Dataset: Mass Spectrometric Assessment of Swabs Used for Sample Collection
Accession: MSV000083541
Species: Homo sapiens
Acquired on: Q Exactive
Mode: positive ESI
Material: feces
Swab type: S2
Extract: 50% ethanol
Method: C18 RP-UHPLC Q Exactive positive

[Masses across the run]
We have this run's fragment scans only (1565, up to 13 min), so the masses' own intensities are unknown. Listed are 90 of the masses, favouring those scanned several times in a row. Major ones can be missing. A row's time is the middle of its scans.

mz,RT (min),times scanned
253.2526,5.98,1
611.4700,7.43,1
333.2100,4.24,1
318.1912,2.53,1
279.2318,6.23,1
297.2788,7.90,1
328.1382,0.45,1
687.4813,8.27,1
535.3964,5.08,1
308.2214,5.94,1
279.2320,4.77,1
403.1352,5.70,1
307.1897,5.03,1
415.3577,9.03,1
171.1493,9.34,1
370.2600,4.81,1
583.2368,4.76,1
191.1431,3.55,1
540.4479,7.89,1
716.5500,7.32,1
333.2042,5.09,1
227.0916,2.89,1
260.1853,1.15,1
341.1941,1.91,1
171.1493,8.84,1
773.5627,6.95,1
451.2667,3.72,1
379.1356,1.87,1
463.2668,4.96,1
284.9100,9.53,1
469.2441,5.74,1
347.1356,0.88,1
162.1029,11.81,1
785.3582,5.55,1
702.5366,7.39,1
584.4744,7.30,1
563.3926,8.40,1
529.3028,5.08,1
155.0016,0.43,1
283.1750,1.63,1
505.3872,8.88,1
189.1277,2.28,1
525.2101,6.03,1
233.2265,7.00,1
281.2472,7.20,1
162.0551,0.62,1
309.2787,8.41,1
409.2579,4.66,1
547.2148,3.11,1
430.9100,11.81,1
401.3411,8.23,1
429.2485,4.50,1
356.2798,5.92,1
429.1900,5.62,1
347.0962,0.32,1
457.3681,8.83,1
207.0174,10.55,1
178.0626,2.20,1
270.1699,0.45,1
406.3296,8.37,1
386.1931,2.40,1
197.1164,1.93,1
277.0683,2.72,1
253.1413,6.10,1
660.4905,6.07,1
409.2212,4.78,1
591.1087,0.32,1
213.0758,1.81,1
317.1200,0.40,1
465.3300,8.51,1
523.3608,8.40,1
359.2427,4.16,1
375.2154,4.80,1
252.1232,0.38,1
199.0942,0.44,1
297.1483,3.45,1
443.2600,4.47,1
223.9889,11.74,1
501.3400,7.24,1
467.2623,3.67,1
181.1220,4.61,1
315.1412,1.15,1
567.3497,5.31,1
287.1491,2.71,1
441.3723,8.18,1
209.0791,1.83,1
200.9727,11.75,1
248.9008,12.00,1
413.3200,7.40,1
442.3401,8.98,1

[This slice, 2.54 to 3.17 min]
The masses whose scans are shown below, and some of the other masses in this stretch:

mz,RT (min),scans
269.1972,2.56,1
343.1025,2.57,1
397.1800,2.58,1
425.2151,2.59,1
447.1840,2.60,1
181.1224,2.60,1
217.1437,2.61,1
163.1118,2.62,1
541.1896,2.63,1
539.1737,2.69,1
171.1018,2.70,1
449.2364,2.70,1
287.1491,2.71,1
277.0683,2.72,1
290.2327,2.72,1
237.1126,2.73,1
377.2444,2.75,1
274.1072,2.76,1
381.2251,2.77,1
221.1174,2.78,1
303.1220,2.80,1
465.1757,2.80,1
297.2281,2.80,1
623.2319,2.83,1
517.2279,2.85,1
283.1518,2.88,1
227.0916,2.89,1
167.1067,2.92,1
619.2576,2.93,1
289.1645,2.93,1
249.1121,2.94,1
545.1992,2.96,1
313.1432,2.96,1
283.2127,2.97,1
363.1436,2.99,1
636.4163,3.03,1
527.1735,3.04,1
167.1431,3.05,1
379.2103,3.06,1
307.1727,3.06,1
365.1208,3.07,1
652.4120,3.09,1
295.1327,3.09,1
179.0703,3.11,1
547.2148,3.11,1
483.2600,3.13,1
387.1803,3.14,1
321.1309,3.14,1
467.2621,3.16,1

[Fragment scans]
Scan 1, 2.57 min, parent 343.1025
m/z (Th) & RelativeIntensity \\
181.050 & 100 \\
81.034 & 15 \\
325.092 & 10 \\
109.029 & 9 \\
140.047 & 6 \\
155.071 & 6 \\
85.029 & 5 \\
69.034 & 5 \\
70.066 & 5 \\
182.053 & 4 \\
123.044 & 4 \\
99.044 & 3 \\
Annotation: Ion formula C15H19O9+; adduct and structure open. Class: Tannins.
Annotated peaks:
- m/z 69.034 C4H5O+
- m/z 81.034 C5H5O+
- m/z 85.029 C4H5O2+
- m/z 109.029 C6H5O2+
- m/z 155.071 C8H11O3+
- m/z 181.050 C9H9O4+
- m/z 325.092 C15H17O8+ loss of H2O

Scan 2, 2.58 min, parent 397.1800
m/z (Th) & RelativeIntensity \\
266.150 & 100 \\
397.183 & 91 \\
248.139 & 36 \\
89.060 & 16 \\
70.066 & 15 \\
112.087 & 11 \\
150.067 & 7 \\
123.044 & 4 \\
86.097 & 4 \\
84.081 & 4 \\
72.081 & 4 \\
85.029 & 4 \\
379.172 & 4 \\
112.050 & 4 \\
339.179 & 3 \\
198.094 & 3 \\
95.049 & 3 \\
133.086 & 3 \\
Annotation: Small ions: 112.087 C5H10N3+, 89.060 C4H9O2+, 70.066 C4H8N+. Often a marker: 89.060 (polyethylene glycol unit), 70.066 (proline immonium); isomers are possible. No formula scored well. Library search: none.

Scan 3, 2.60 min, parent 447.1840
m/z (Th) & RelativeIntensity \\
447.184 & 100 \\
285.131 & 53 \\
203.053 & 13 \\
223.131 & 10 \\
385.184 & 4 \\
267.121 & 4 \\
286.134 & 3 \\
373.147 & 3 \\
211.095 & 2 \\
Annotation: Likely formula C18H32O11 ([M+Na]+, ion C18H32NaO11+).
Annotated peaks:
- m/z 203.053 C6H12NaO6+
- m/z 223.131 C11H20NaO3+
- m/z 267.121 C12H20NaO5+
- m/z 285.131 C12H22NaO6+
- m/z 373.147 C15H26NaO9+ loss of C3H6O2
- m/z 385.184 C17H30NaO8+ loss of CH2O3
- m/z 447.184 precursor

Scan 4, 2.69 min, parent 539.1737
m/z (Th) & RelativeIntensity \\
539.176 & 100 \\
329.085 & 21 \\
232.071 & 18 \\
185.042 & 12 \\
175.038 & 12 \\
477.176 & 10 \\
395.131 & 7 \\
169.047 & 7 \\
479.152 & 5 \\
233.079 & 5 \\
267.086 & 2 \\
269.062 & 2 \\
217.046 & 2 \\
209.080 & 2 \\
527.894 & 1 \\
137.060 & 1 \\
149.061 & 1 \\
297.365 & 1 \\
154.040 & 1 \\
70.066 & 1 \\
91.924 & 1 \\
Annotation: Likely formula C23H32O13 ([M+Na]+, ion C23H32NaO13+). Class: Saccharolipids.
Chance of each structure for C23H32O13 [M+Na]+:
- COc1cc(C=CCO)cc(OC)c1OC1OC(COC(=O)CC(C)(O)CC(=O)O)C(O)C(O)C1O (0.44)
- COC(=O)CCc1ccc(OC)cc1OC1OC(COC(=O)CC(C)(O)CC(=O)O)C(O)C(O)C1O (0.04)
- none of these (0.52)
Annotated peaks:
- m/z 137.060 C8H9O2+
- m/z 169.047 C6H10NaO4+
- m/z 175.038 C8H8NaO3+
- m/z 185.042 C6H10NaO5+
- m/z 209.080 C11H13O4+
- m/z 232.071 C11H13NaO4+•
- m/z 233.079 C11H14NaO4+
- m/z 267.086 C13H15O6+
- m/z 329.085 C12H18NaO9+
- m/z 395.131 C17H24NaO9+
- m/z 477.176 C22H30NaO10+ loss of CH2O3
- m/z 479.152 C21H28NaO11+ loss of C2H4O2
- m/z 539.176 precursor

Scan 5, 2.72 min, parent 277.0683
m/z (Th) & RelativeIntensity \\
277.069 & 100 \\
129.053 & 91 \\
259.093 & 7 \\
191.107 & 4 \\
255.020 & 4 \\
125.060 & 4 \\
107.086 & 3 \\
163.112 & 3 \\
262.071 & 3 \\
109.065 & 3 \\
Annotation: Likely formula C12H14O6 ([M+Na]+, ion C12H14NaO6+).
Annotated peaks:
- m/z 125.060 C7H9O2+
- m/z 129.053 C4H10NaO3+
- m/z 277.069 precursor

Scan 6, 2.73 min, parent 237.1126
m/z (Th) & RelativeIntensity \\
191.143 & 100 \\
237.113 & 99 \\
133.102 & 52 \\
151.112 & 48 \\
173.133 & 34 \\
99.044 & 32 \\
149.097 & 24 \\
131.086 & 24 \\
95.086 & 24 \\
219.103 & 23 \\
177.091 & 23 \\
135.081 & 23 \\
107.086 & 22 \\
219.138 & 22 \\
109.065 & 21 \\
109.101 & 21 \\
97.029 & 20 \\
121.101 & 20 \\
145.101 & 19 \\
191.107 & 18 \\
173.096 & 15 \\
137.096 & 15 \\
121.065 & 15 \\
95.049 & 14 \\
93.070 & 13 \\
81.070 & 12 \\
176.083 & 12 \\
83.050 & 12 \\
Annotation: Likely formula C13H16O4 ([M+H]+, ion C13H17O4+).
Annotated peaks:
- m/z 81.070 C6H9+
- m/z 83.050 C5H7O+
- m/z 93.070 C7H9+
- m/z 95.049 C6H7O+
- m/z 95.086 C7H11+
- m/z 97.029 C5H5O2+
- m/z 99.044 C5H7O2+
- m/z 107.086 C8H11+
- m/z 109.065 C7H9O+
- m/z 109.101 C8H13+
- m/z 121.065 C8H9O+
- m/z 121.101 C9H13+
- m/z 131.086 C10H11+
- m/z 133.102 C10H13+
- m/z 135.081 C9H11O+
- m/z 137.096 C9H13O+
- m/z 145.101 C11H13+ loss of C2H4O4
- m/z 149.097 C10H13O+ loss of C3H4O3
- m/z 151.112 C10H15O+ loss of C3H2O3
- m/z 173.096 C12H13O+ loss of CH2O2 + H2O
- m/z 176.083 C11H12O2+•
- m/z 177.091 C11H13O2+ loss of C2H4O2
- m/z 191.107 C12H15O2+ loss of CH2O2
- m/z 219.103 C13H15O3+ loss of H2O
- m/z 237.113 precursor

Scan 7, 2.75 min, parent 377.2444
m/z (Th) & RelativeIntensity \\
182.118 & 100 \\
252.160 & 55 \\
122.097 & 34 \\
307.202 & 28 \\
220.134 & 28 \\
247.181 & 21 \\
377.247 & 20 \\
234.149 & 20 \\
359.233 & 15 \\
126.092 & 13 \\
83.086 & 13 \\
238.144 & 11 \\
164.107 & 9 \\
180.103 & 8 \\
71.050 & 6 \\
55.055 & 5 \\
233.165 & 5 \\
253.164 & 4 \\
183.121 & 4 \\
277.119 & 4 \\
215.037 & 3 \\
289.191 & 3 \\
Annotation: Likely formula C21H32N2O4 ([M+H]+, ion C21H33N2O4+).
Annotated peaks:
- m/z 55.055 C4H7+
- m/z 71.050 C4H7O+
- m/z 83.086 C6H11+
- m/z 122.097 C8H12N+
- m/z 126.092 C7H12NO+
- m/z 164.107 C10H14NO+
- m/z 180.103 C10H14NO2+
- m/z 182.118 C10H16NO2+
- m/z 220.134 C13H18NO2+
- m/z 233.165 C14H21N2O+
- m/z 234.149 C14H20NO2+
- m/z 238.144 C13H20NO3+
- m/z 247.181 C15H23N2O+
- m/z 252.160 C14H22NO3+
- m/z 307.202 C17H27N2O3+ loss of C4H6O
- m/z 359.233 C21H31N2O3+ loss of H2O
- m/z 377.247 precursor

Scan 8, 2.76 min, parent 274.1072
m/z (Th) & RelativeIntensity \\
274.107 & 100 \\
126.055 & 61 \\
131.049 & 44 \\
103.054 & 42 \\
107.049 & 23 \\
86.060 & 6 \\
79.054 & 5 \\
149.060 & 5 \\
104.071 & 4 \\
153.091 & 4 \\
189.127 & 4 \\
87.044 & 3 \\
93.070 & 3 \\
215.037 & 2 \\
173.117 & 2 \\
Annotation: Ion formula C15H16NO4+; adduct and structure open.
Chance of each structure for C15H15NO4 [M+H]+:
- Cc1cc(O)cc(=O)n1C(Cc1ccccc1)C(=O)O (0.18)
- Cc1c(O)c(=O)ccn1C(Cc1ccccc1)C(=O)O (0.16)
- none of these (0.66)
Annotated peaks:
- m/z 79.054 C6H7+
- m/z 86.060 C4H8NO+
- m/z 87.044 C4H7O2+
- m/z 93.070 C7H9+
- m/z 103.054 C8H7+
- m/z 104.071 C4H10NO2+
- m/z 107.049 C7H7O+
- m/z 126.055 C6H8NO2+
- m/z 131.049 C9H7O+
- m/z 149.060 C9H9O2+
- m/z 153.091 C9H13O2+
- m/z 274.107 precursor

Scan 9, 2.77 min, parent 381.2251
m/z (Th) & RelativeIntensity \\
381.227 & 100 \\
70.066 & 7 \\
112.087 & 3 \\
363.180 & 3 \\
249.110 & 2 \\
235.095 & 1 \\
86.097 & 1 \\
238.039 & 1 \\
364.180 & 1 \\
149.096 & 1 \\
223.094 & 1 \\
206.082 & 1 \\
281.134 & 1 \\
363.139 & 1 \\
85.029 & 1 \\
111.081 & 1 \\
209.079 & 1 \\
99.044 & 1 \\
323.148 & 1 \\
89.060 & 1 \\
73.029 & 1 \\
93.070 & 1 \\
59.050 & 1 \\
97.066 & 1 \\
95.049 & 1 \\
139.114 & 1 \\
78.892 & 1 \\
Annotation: Small ions: 149.096 C10H13O+, 112.087 C5H10N3+, 111.081 C7H11O+, 99.044 C5H7O2+, 97.066 C6H9O+, 95.049 C6H7O+, 93.070 C7H9+, 89.060 C4H9O2+, 86.097 C5H12N+, 85.029 C4H5O2+, 73.029 C3H5O2+, 70.066 C4H8N+, 59.050 C3H7O+. Often a marker: 86.097 (leucine or isoleucine immonium), 70.066 (proline immonium); isomers are possible. No formula scored well. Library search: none.

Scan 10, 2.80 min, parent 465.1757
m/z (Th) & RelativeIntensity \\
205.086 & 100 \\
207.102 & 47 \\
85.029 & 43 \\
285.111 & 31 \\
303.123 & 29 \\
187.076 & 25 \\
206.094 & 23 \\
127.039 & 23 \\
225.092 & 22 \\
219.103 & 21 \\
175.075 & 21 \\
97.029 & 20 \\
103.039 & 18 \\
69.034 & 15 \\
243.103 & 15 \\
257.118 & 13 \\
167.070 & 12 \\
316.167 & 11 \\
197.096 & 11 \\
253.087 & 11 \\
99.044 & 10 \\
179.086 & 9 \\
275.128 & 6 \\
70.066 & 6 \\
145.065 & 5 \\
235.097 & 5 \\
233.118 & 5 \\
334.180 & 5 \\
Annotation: Best ion formula, uncertain: C23H29O10+.
Annotated peaks:
- m/z 69.034 C4H5O+
- m/z 85.029 C4H5O2+
- m/z 97.029 C5H5O2+
- m/z 99.044 C5H7O2+
- m/z 103.039 C4H7O3+
- m/z 127.039 C6H7O3+
- m/z 145.065 C10H9O+
- m/z 167.070 C9H11O3+
- m/z 175.075 C11H11O2+
- m/z 179.086 C14H11+
- m/z 187.076 C12H11O2+
- m/z 197.096 C14H13O+
- m/z 205.086 C12H13O3+
- m/z 206.094 C12H14O3+•
- m/z 207.102 C12H15O3+
- m/z 219.103 C13H15O3+
- m/z 225.092 C15H13O2+
- m/z 233.118 C14H17O3+
- m/z 235.097 C13H15O4+
- m/z 243.103 C15H15O3+
- m/z 253.087 C16H13O3+
- m/z 257.118 C16H17O3+
- m/z 275.128 C16H19O4+
- m/z 303.123 C17H19O5+
- m/z 316.167 C19H24O4+•

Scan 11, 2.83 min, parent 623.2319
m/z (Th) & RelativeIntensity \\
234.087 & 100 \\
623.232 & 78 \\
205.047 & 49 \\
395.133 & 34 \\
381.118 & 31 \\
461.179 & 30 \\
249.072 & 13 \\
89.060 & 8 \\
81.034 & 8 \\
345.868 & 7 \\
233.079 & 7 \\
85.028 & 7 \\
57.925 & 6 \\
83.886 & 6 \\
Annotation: Likely formula C28H40O14 ([M+Na]+, ion C28H40NaO14+). Class: Lignan glycosides.
Chance of each structure for C28H40O14 [M+Na]+:
- COc1cc(CCCO)cc(OC)c1OC(CO)C(O)c1cc(OC)c(OC2OC(CO)C(O)C(O)C2O)c(OC)c1 (in silico) (0.16)
- none of these (0.84)
Annotated peaks:
- m/z 81.034 C5H5O+
- m/z 85.028 C4H5O2+
- m/z 89.060 C4H9O2+
- m/z 205.047 C9H10NaO4+
- m/z 233.079 C11H14NaO4+
- m/z 234.087 C11H15NaO4+•
- m/z 461.179 C22H30NaO9+
- m/z 623.232 precursor

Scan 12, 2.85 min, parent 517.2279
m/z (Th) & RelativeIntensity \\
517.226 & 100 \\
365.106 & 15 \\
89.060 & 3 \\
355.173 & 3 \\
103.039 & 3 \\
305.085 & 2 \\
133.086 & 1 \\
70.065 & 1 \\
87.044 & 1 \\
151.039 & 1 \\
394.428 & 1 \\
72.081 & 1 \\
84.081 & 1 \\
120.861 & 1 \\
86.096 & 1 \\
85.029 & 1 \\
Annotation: Likely formula C22H38O12 ([M+Na]+, ion C22H38NaO12+).
Annotated peaks:
- m/z 87.044 C4H7O2+
- m/z 89.060 C4H9O2+
- m/z 103.039 C4H7O3+
- m/z 133.086 C6H13O3+
- m/z 151.039 C8H7O3+
- m/z 305.085 C10H18NaO9+
- m/z 355.173 C16H28NaO7+
- m/z 365.106 C12H22NaO11+
- m/z 517.226 precursor

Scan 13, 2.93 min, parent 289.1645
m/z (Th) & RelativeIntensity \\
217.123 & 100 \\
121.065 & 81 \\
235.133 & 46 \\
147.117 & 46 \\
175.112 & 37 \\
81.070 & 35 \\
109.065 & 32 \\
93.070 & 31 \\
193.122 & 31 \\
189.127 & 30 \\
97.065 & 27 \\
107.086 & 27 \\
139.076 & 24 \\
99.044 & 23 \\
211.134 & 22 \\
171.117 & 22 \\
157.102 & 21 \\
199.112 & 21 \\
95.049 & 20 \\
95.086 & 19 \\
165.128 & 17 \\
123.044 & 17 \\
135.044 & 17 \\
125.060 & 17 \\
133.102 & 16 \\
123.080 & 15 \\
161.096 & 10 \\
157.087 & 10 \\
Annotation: Likely formula C14H24O6 ([M+H]+, ion C14H25O6+).
Chance of each structure for C14H24O6 [M+H]+:
- 3,10-dihydroxy-4,9-dimethyldodec-6-enedioic acid, CC(CC=CCC(C)C(O)CC(=O)O)C(O)CC(=O)O (0.30)
- none of these (0.70)
Annotated peaks:
- m/z 81.070 C6H9+
- m/z 93.070 C7H9+
- m/z 95.049 C6H7O+
- m/z 95.086 C7H11+
- m/z 97.065 C6H9O+
- m/z 99.044 C5H7O2+
- m/z 107.086 C8H11+
- m/z 109.065 C7H9O+
- m/z 121.065 C8H9O+
- m/z 123.044 C7H7O2+
- m/z 123.080 C8H11O+
- m/z 125.060 C7H9O2+
- m/z 133.102 C10H13+
- m/z 135.044 C8H7O2+
- m/z 139.076 C8H11O2+
- m/z 147.117 C11H15+
- m/z 157.087 C8H13O3+
- m/z 157.102 C12H13+
- m/z 161.096 C11H13O+
- m/z 165.128 C11H17O+
- m/z 171.117 C13H15+
- m/z 175.112 C12H15O+
- m/z 189.127 C13H17O+
- m/z 193.122 C12H17O2+
- m/z 199.112 C14H15O+
- m/z 211.134 C12H19O3+ loss of C2H6O3
- m/z 217.123 C14H17O2+
- m/z 235.133 C14H19O3+ loss of 3 H2O

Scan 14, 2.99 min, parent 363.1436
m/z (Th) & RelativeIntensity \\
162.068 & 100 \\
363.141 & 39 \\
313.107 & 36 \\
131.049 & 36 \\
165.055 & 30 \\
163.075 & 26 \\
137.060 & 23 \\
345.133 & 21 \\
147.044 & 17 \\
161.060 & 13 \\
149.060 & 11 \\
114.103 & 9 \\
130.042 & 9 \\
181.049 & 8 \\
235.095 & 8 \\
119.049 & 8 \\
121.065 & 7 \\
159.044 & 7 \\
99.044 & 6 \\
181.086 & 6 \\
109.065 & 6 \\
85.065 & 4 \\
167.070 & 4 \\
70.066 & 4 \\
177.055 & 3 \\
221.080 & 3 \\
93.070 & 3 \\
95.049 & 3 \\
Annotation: Ion formula C19H23O7+; adduct and structure open.
Annotated peaks:
- m/z 99.044 C5H7O2+
- m/z 109.065 C7H9O+
- m/z 119.049 C8H7O+
- m/z 121.065 C8H9O+
- m/z 131.049 C9H7O+
- m/z 137.060 C8H9O2+
- m/z 147.044 C9H7O2+
- m/z 149.060 C9H9O2+
- m/z 159.044 C10H7O2+
- m/z 161.060 C10H9O2+
- m/z 162.068 C10H10O2+•
- m/z 163.075 C10H11O2+
- m/z 165.055 C9H9O3+
- m/z 181.049 C9H9O4+
- m/z 181.086 C10H13O3+
- m/z 313.107 C18H17O5+
- m/z 345.133 C19H21O6+ loss of H2O
- m/z 363.141 precursor

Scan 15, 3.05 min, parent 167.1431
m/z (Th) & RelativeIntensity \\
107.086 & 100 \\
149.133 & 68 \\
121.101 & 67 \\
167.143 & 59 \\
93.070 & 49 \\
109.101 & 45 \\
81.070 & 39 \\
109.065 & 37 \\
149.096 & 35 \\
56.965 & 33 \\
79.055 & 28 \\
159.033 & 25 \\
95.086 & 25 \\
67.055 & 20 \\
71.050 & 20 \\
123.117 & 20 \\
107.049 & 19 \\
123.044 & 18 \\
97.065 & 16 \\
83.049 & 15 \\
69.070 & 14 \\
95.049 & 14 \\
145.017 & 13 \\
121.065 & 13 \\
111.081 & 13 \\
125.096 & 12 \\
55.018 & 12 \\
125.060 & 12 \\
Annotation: Ion formula C11H19O+; adduct and structure open.
Annotated peaks:
- m/z 55.018 C3H3O+
- m/z 67.055 C5H7+
- m/z 69.070 C5H9+ loss of C6H10O
- m/z 71.050 C4H7O+ loss of C7H12
- m/z 79.055 C6H7+ loss of C5H12O
- m/z 81.070 C6H9+ loss of C5H10O
- m/z 83.049 C5H7O+ loss of C6H12
- m/z 93.070 C7H9+ loss of C4H10O
- m/z 95.049 C6H7O+ loss of C5H12
- m/z 95.086 C7H11+ loss of C4H8O
- m/z 97.065 C6H9O+ loss of C5H10
- m/z 107.086 C8H11+ loss of C3H8O
- m/z 109.065 C7H9O+ loss of C4H10
- m/z 109.101 C8H13+ loss of C3H6O
- m/z 111.081 C7H11O+ loss of C4H8
- m/z 121.101 C9H13+ loss of C2H6O
- m/z 123.117 C9H15+ loss of C2H4O
- m/z 125.096 C8H13O+ loss of C3H6
- m/z 149.133 C11H17+ loss of H2O
- m/z 167.143 precursor

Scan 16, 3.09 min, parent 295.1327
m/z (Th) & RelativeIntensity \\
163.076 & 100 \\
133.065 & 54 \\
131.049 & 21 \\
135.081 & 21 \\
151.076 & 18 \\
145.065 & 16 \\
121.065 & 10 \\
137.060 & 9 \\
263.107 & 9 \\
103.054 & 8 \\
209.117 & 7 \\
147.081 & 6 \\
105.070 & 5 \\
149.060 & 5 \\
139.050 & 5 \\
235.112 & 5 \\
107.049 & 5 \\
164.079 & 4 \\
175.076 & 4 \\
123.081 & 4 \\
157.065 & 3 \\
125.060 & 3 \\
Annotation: Ion formula C19H19O3+; adduct and structure open.
Annotated peaks:
- m/z 103.054 C8H7+
- m/z 105.070 C8H9+
- m/z 107.049 C7H7O+
- m/z 121.065 C8H9O+
- m/z 131.049 C9H7O+
- m/z 133.065 C9H9O+
- m/z 135.081 C9H11O+
- m/z 137.060 C8H9O2+
- m/z 145.065 C10H9O+
- m/z 147.081 C10H11O+
- m/z 149.060 C9H9O2+
- m/z 151.076 C9H11O2+
- m/z 163.076 C10H11O2+
- m/z 235.112 C17H15O+ loss of C2H4O2
- m/z 263.107 C18H15O2+ loss of CH4O

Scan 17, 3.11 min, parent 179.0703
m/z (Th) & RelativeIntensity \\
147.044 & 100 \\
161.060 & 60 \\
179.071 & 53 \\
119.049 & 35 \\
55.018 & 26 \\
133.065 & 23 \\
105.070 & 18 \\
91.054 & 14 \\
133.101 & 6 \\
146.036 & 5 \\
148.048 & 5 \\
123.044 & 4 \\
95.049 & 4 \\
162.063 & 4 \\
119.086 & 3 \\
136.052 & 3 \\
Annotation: Level 2: Coniferyl aldehyde | C10H10O3 | [M+H]+ | COc1cc(C=CC=O)ccc1O A positional isomer or stereoisomer could give the same spectrum.
Annotated peaks:
- m/z 55.018 C3H3O+
- m/z 91.054 C7H7+ benzyl/tropylium
- m/z 95.049 C6H7O+ loss of C4H4O2
- m/z 105.070 C8H9+ loss of C2H2O3
- m/z 119.049 C8H7O+ loss of C2H4O2
- m/z 123.044 C7H7O2+ from *c1ccc(O)c(OC)c1
- m/z 133.065 C9H9O+ loss of CH2O2
- m/z 147.044 C9H7O2+ coumaroyl acylium
- m/z 161.060 C10H9O2+ loss of H2O
- m/z 179.071 precursor

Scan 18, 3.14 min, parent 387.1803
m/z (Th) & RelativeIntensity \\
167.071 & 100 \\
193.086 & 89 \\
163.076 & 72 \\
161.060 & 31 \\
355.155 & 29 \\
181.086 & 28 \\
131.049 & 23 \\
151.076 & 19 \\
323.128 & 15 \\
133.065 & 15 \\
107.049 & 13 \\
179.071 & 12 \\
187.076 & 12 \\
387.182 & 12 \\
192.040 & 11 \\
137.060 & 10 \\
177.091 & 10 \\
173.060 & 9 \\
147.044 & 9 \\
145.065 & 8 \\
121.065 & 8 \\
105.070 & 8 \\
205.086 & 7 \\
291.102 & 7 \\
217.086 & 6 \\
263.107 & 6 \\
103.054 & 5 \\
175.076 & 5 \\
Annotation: Ion formula C22H27O6+; adduct and structure open.
Chance of each structure for C22H28O7 [M+H-H2O]+:
- COCC=Cc1ccc(OC(CO)Cc2cc(OC)c(O)c(OC)c2)c(OC)c1 (in silico) (0.12)
- COCC=Cc1ccc(OC(COC)C(O)c2ccc(O)c(OC)c2)c(OC)c1 (0.08)
- none of these (0.80)
Annotated peaks:
- m/z 103.054 C8H7+
- m/z 105.070 C8H9+
- m/z 107.049 C7H7O+
- m/z 121.065 C8H9O+
- m/z 131.049 C9H7O+
- m/z 133.065 C9H9O+
- m/z 137.060 C8H9O2+
- m/z 145.065 C10H9O+
- m/z 147.044 C9H7O2+
- m/z 151.076 C9H11O2+
- m/z 161.060 C10H9O2+
- m/z 163.076 C10H11O2+
- m/z 167.071 C9H11O3+
- m/z 173.060 C11H9O2+
- m/z 175.076 C11H11O2+
- m/z 177.091 C11H13O2+
- m/z 179.071 C10H11O3+
- m/z 181.086 C10H13O3+
- m/z 187.076 C12H11O2+
- m/z 193.086 C11H13O3+
- m/z 205.086 C12H13O3+
- m/z 217.086 C13H13O3+
- m/z 291.102 C19H15O3+
- m/z 323.128 C20H19O4+
- m/z 355.155 C21H23O5+ loss of CH4O
- m/z 387.182 precursor

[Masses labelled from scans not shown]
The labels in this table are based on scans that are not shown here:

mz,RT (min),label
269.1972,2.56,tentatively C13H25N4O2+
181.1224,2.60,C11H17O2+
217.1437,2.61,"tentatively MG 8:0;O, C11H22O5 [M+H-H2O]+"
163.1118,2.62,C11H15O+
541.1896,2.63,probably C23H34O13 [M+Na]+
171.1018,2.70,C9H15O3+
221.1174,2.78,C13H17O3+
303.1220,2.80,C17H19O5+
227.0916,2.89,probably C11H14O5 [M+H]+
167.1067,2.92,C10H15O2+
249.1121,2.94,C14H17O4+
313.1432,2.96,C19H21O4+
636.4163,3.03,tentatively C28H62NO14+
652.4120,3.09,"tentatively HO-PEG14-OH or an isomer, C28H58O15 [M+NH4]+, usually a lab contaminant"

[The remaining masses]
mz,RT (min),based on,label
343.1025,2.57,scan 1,C15H19O9+
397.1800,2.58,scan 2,unassigned
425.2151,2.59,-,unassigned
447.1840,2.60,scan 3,probably C18H32O11 [M+Na]+
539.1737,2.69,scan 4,probably C23H32O13 [M+Na]+
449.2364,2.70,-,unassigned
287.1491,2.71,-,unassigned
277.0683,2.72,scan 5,probably C12H14O6 [M+Na]+
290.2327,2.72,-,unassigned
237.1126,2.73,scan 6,probably C13H16O4 [M+H]+
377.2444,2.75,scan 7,probably C21H32N2O4 [M+H]+
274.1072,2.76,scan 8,C15H16NO4+
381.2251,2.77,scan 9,unassigned
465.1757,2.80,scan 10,tentatively C23H29O10+
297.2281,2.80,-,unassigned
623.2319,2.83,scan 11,probably C28H40O14 [M+Na]+
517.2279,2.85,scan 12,probably C22H38O12 [M+Na]+
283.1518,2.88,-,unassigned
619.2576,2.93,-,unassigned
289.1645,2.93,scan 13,probably C14H24O6 [M+H]+
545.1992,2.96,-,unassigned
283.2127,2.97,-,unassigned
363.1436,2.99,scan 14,C19H23O7+
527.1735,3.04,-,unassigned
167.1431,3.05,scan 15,C11H19O+
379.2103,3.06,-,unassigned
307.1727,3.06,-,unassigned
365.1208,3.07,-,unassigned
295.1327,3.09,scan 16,C19H19O3+
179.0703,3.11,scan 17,"putatively Coniferyl aldehyde, C10H10O3 [M+H]+"
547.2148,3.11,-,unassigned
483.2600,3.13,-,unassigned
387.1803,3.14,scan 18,C22H27O6+
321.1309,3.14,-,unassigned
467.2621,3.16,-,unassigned